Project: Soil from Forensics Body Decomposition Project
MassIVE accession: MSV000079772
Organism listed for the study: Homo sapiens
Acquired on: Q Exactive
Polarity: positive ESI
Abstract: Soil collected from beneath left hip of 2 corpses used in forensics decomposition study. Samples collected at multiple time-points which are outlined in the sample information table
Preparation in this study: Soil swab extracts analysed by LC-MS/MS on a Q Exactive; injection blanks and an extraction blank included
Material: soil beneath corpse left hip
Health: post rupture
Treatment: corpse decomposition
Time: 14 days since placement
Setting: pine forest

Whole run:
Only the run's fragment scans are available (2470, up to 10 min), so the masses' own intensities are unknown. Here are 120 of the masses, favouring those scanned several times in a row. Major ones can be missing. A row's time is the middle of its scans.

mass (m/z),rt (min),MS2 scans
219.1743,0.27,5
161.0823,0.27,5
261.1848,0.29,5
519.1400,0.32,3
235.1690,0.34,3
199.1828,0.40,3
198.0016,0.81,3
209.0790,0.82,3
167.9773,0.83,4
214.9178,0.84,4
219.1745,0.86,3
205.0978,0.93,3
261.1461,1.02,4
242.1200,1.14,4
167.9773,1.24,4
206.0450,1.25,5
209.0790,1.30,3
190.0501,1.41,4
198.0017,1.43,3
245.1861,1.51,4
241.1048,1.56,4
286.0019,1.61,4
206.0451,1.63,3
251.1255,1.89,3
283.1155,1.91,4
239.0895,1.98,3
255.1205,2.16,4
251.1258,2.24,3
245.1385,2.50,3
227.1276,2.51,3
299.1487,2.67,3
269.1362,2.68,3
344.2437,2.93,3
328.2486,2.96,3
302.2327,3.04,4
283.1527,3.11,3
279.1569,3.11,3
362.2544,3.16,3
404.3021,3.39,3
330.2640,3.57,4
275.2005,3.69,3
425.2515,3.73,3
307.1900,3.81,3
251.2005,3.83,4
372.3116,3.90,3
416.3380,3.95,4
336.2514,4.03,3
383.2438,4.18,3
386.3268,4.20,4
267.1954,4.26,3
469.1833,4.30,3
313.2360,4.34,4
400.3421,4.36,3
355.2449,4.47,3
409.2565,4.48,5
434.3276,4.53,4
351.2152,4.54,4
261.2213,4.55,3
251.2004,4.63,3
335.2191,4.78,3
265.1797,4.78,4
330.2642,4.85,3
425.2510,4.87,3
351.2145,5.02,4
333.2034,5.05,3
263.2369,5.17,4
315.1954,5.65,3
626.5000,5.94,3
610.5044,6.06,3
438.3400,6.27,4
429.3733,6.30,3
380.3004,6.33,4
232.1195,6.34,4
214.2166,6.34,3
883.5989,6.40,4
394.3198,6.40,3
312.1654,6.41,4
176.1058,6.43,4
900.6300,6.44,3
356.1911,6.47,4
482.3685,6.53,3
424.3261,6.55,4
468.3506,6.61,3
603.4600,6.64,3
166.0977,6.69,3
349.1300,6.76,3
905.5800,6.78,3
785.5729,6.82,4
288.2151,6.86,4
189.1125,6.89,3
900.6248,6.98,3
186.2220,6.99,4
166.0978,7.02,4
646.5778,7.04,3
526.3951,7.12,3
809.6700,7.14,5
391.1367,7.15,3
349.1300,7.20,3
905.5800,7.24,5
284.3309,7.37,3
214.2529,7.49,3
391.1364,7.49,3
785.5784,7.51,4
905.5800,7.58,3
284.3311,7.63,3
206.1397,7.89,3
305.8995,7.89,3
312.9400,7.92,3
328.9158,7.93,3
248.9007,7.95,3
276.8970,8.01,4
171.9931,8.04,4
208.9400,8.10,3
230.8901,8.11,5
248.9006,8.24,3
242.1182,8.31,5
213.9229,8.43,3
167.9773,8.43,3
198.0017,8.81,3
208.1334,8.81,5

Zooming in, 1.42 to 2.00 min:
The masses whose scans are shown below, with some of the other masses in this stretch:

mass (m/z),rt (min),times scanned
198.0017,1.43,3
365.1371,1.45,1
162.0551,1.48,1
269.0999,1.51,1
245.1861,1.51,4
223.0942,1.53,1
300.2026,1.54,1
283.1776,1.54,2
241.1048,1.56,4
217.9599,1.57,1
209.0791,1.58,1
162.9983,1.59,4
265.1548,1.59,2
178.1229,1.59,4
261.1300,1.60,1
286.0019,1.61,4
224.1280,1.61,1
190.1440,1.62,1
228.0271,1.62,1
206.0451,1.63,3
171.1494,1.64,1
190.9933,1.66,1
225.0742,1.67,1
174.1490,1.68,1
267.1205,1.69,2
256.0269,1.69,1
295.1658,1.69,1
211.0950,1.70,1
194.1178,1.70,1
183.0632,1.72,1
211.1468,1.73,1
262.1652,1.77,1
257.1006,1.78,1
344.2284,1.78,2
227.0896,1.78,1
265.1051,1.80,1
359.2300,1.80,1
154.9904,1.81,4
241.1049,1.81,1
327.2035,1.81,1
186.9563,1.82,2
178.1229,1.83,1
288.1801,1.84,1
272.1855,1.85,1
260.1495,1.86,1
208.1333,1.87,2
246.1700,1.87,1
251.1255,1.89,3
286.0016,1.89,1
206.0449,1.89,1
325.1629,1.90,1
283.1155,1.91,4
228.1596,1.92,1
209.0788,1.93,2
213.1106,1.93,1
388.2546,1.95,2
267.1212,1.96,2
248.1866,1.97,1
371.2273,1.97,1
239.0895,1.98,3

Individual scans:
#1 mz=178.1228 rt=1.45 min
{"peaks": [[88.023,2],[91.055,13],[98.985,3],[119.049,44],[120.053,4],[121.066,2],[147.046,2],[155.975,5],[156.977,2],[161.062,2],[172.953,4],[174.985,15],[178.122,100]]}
Ion formula C11H16NO+; adduct and structure open.
Annotated peaks:
- 91.055 C7H7+ (C4H9NO lost)
- 119.049 C8H7O+ (C3H9N lost)
- 178.122 C11H16NO+ (precursor)

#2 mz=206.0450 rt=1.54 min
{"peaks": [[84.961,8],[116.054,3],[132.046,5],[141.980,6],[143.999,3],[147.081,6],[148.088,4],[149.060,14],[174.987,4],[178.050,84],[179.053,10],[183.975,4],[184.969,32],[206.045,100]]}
C10H8NO4+; most likely C10H7NO4 as [M+H]+. No structure assigned.
Possible structures for C10H7NO4 [M+H]+ (probability):
- xanthurenic acid, O=C(O)c1cc(O)c2cccc(O)c2n1, p=35%
- (8-hydroxy-4-oxo-1H-quinolin-2-yl) formate, O=COc1cc(=O)c2cccc(O)c2[nH]1, p=4%
- 6-hydroxykynurenic acid, O=C(O)c1cc(=O)c2cc(O)ccc2[nH]1, p=4%
- something else, p=57%
Annotated peaks:
- 178.050 C9H8NO3+ (CO lost)
- 206.045 C10H8NO4+ (precursor)

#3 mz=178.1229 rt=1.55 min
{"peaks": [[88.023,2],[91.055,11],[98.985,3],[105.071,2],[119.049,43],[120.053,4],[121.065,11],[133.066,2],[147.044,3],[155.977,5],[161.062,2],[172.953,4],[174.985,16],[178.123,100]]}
Ion formula C11H16NO+; adduct and structure open.
Annotated peaks:
- 91.055 C7H7+ (C4H9NO lost)
- 119.049 C8H7O+ (C3H9N lost)
- 121.065 C8H9O+ (C3H7N lost)
- 178.123 C11H16NO+ (precursor)

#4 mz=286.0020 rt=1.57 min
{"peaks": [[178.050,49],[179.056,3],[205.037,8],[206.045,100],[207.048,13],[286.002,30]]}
C10H8NO7S+; most likely C10H7NO7S as [M+H]+. No structure assigned.
Annotated peaks:
- 178.050 C9H8NO3+
- 206.045 C10H8NO4+ (SO3 lost)
- 286.002 C10H8NO7S+ (precursor)

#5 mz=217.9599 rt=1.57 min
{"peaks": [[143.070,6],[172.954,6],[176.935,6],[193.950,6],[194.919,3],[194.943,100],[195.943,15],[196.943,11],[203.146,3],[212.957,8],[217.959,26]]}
Reads as inorganic or metal-containing ion.

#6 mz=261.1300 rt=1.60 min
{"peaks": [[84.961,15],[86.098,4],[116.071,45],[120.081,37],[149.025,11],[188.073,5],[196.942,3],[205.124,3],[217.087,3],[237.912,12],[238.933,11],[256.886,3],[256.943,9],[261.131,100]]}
No confident formula. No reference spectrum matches.

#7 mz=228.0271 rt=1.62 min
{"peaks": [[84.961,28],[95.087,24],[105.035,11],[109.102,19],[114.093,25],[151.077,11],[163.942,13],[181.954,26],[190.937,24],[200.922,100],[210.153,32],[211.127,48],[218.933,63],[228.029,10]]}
Elutes with scan 2, and the two masses fit one molecule, C10H7NO4, as [M+H]+ there and [M+Na]+ here. So this ion is probably C10H7NNaO4+.

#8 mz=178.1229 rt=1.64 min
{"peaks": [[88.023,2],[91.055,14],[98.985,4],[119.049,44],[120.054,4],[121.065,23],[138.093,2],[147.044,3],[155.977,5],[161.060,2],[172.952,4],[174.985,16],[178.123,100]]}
Ion formula C11H16NO+; adduct and structure open.
Annotated peaks:
- 91.055 C7H7+ (C4H9NO lost)
- 119.049 C8H7O+ (C3H9N lost)
- 121.065 C8H9O+ (C3H7N lost)
- 178.123 C11H16NO+ (precursor)

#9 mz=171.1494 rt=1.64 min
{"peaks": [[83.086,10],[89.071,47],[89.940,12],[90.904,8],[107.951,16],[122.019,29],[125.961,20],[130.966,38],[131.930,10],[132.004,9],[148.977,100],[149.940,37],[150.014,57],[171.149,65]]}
Best ion formula, uncertain: C9H19N2O+. This spectrum alone may not be enough to confirm it. Much of the strong signal is not assigned to this ion.

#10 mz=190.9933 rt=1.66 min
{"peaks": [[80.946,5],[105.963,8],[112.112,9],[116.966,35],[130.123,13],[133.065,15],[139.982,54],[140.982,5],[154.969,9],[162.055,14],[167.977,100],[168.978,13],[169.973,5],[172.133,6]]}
Reads as inorganic or metal-containing ion.

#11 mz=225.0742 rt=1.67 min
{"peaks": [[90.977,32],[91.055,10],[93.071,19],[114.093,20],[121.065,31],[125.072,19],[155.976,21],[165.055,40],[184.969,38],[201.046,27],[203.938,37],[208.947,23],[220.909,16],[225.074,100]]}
Mass differences fit C2H4O2 to 165.055. No confident formula. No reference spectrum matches.

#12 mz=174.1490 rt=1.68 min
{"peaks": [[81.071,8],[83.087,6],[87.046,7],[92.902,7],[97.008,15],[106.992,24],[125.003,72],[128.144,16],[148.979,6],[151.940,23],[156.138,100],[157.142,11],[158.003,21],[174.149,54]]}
Ion formula C9H20NO2+; adduct and structure open. A better scan would help confirm this.

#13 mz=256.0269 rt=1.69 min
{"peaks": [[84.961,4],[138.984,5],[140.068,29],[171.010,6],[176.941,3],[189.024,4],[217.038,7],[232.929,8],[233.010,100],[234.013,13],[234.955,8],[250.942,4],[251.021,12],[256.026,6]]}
Probably not a sample metabolite as such: iron adduct ion, FeC9H14NO4+. A better scan would help confirm this.

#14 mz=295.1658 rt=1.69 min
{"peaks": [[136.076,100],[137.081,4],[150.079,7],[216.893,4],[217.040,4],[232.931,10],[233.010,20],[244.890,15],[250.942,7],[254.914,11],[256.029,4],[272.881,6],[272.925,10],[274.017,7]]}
[M+H]+ of C15H22N2O4; a weak lead is H-Tyr-Leu-OH, CC(C)CC(NC(=O)C(N)Cc1ccc(O)cc1)C(=O)O or something close to it.
Annotated peaks:
- 136.076 C8H10NO+

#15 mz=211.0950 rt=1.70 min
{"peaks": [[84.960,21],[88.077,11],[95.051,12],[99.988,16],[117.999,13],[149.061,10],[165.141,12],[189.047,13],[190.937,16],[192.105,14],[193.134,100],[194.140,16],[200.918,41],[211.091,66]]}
No confident formula. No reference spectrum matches.

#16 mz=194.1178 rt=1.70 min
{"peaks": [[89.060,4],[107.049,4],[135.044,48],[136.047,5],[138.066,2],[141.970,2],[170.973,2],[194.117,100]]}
Ion formula C11H16NO2+; adduct and structure open.
Annotated peaks:
- 107.049 C7H7O+ (C4H9NO lost)
- 135.044 C8H7O2+ (C3H9N lost)
- 194.117 C11H16NO2+ (precursor)

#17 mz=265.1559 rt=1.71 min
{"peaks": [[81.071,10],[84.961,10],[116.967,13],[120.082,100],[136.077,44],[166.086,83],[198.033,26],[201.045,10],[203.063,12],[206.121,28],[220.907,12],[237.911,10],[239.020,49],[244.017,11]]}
Low-mass fragments fit 81.071 C6H9+. No confident formula. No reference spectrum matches.

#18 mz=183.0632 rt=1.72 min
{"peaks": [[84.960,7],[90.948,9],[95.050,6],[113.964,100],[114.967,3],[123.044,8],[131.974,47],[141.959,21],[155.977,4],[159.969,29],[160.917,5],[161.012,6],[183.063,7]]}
Best ion formula, uncertain: C7H12NaO4+. Much of the strong signal is not assigned to this ion.

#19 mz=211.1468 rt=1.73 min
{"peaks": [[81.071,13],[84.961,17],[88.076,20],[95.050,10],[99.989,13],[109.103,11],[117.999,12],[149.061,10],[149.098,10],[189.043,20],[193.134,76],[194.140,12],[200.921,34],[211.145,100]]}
C11H19N2O2+; most likely C11H18N2O2 as [M+H]+. No structure assigned.

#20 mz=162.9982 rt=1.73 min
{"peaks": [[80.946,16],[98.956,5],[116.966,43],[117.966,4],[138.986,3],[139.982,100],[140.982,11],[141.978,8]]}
Reads as inorganic or metal-containing ion.

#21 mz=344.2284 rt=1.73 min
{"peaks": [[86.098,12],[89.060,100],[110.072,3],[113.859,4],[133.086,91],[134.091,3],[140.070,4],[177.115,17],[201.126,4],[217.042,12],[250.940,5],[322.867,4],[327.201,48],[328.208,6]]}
C14H30O8, seen as [M+NH4]+; assigned to heptaethylene glycol, OCCOCCOCCOCCOCCOCCOCCO. Class: Organooxygen compounds.
Possible structures for C14H30O8 [M+NH4]+ (probability):
- heptaethylene glycol, OCCOCCOCCOCCOCCOCCOCCO, p=94%
- something else, p=6%
Annotated peaks:
- 89.060 C4H9O2+ (*CCOCCO)
- 177.115 C11H15NO+•
- 327.201 C14H31O8+ (NH3 lost)

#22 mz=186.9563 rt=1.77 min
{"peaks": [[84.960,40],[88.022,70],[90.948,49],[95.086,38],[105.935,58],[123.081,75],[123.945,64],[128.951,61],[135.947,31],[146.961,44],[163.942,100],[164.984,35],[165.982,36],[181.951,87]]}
Reads as inorganic or metal-containing ion.

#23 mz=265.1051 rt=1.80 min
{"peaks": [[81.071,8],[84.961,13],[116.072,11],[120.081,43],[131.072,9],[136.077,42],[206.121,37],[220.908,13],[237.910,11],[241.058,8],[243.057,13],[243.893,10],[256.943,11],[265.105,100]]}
Low-mass fragments fit 120.081 C8H10N+, 116.072 C5H10NO2+. Possible markers: 120.081 (phenylalanine immonium). No confident formula. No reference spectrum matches.

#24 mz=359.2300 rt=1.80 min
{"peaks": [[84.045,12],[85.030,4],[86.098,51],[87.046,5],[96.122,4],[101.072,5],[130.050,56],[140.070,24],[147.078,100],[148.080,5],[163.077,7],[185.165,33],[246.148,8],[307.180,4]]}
Low-mass fragments fit 130.050 C5H8NO3+, 84.045 C4H6NO+. No confident formula. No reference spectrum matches.

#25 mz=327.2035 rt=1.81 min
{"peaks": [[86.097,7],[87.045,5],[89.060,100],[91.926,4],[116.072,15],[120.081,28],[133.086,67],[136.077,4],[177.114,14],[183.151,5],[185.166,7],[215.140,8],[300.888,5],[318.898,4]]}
Elutes with scan 21, and together they fit one molecule, C14H30O8, as [M+NH4]+ there and [M+H]+ here. Going by this scan only: Low-mass fragments fit 120.081 C8H10N+, 89.060 C4H9O2+, 87.045 C4H7O2+, 86.097 C5H12N+. Possible markers: 120.081 (phenylalanine immonium), 89.060 (polyethylene glycol unit). Candidate ion formulas, none certain: C15H27N4O4+ 0.26. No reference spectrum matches.

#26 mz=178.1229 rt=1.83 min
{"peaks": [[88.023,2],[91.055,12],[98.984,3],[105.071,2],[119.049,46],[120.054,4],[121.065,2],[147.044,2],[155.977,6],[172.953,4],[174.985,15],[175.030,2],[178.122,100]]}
Ion formula C11H16NO+; adduct and structure open.
Annotated peaks:
- 91.055 C7H7+ (C4H9NO lost)
- 119.049 C8H7O+ (C3H9N lost)
- 121.065 C8H9O+ (C3H7N lost)
- 178.122 C11H16NO+ (precursor)

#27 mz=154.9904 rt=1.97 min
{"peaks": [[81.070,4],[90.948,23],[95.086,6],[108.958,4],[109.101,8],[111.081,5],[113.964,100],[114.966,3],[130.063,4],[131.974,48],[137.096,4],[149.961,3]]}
Probably not a sample metabolite as such: iron adduct ion, FeC4H7N2O+.

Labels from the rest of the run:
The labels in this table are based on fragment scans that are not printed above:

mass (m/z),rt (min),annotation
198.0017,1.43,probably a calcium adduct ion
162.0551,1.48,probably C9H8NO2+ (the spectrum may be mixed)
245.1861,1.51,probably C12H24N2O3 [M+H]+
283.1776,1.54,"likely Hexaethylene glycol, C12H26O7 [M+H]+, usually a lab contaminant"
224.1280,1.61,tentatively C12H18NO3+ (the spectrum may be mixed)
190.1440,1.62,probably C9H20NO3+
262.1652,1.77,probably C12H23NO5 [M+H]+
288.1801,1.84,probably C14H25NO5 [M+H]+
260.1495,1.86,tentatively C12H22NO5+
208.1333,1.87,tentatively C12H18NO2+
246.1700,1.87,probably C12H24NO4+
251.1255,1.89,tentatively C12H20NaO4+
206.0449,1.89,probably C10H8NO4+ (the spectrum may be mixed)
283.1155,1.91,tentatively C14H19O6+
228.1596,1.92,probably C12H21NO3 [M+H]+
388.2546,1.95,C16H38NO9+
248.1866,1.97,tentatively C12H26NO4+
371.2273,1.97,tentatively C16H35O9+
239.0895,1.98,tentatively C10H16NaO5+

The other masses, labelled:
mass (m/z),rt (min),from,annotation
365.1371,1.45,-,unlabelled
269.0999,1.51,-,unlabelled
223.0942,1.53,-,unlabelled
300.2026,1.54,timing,"probably [M+NH4]+ of the molecule that gives 283.1776 (likely Hexaethylene glycol), usually a lab contaminant"
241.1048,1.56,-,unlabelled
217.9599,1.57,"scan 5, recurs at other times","probably an inorganic or metal-containing ion (perhaps background, or a peak's tail)"
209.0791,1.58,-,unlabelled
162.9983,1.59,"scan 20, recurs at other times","probably an inorganic or metal-containing ion (perhaps background, or a peak's tail)"
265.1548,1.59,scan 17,unlabelled
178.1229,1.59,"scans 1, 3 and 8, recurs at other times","C11H16NO+ (perhaps background, or a peak's tail)"
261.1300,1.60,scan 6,unlabelled
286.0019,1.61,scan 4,probably C10H7NO7S [M+H]+
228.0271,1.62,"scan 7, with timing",probably [M+Na]+ of the molecule that gives 206.0451 (C10H7NO4)
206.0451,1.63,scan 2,probably C10H7NO4 [M+H]+
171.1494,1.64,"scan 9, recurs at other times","tentatively C9H19N2O+ (the spectrum may be mixed) (perhaps background, or a peak's tail)"
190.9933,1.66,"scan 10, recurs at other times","probably an inorganic or metal-containing ion (perhaps background, or a peak's tail)"
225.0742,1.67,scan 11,unlabelled
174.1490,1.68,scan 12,probably C9H20NO2+
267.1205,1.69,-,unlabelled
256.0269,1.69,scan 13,probably an iron adduct ion
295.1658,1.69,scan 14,"tentatively H-Tyr-Leu-OH or an isomer, C15H22N2O4 [M+H]+"
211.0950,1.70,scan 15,unlabelled
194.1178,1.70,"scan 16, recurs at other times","C11H16NO2+ (perhaps background, or a peak's tail)"
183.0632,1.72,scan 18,tentatively C7H12NaO4+ (the spectrum may be mixed)
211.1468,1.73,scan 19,probably C11H18N2O2 [M+H]+
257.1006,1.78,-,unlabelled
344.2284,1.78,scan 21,"heptaethylene glycol, C14H30O8 [M+NH4]+, usually a lab contaminant"
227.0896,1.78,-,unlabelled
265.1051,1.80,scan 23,unlabelled
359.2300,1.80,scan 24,unlabelled
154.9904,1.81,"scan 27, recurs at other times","probably an iron adduct ion (perhaps background, or a peak's tail)"
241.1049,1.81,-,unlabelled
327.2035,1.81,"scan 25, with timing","probably [M+H]+ of the molecule that gives 344.2284 (heptaethylene glycol), usually a lab contaminant"
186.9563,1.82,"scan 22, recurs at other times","probably an inorganic or metal-containing ion (perhaps background, or a peak's tail)"
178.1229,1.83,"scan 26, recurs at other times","C11H16NO+ (perhaps background, or a peak's tail)"
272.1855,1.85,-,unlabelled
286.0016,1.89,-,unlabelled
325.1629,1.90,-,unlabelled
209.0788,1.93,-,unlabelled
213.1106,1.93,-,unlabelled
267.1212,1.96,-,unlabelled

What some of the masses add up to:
- At 1.54 min, 2 masses probably come from one molecule, likely Hexaethylene glycol (C12H26O7), usually a lab contaminant: 283.1776 [M+H]+ and 300.2026 [M+NH4]+.
- At 1.63 min, 2 masses probably come from one molecule, C10H7NO4: 206.0451 [M+H]+ and 228.0271 [M+Na]+.
- At 1.78 min, 2 masses probably come from one molecule, heptaethylene glycol (C14H30O8), usually a lab contaminant: 344.2284 [M+NH4]+ and 327.2035 [M+H]+.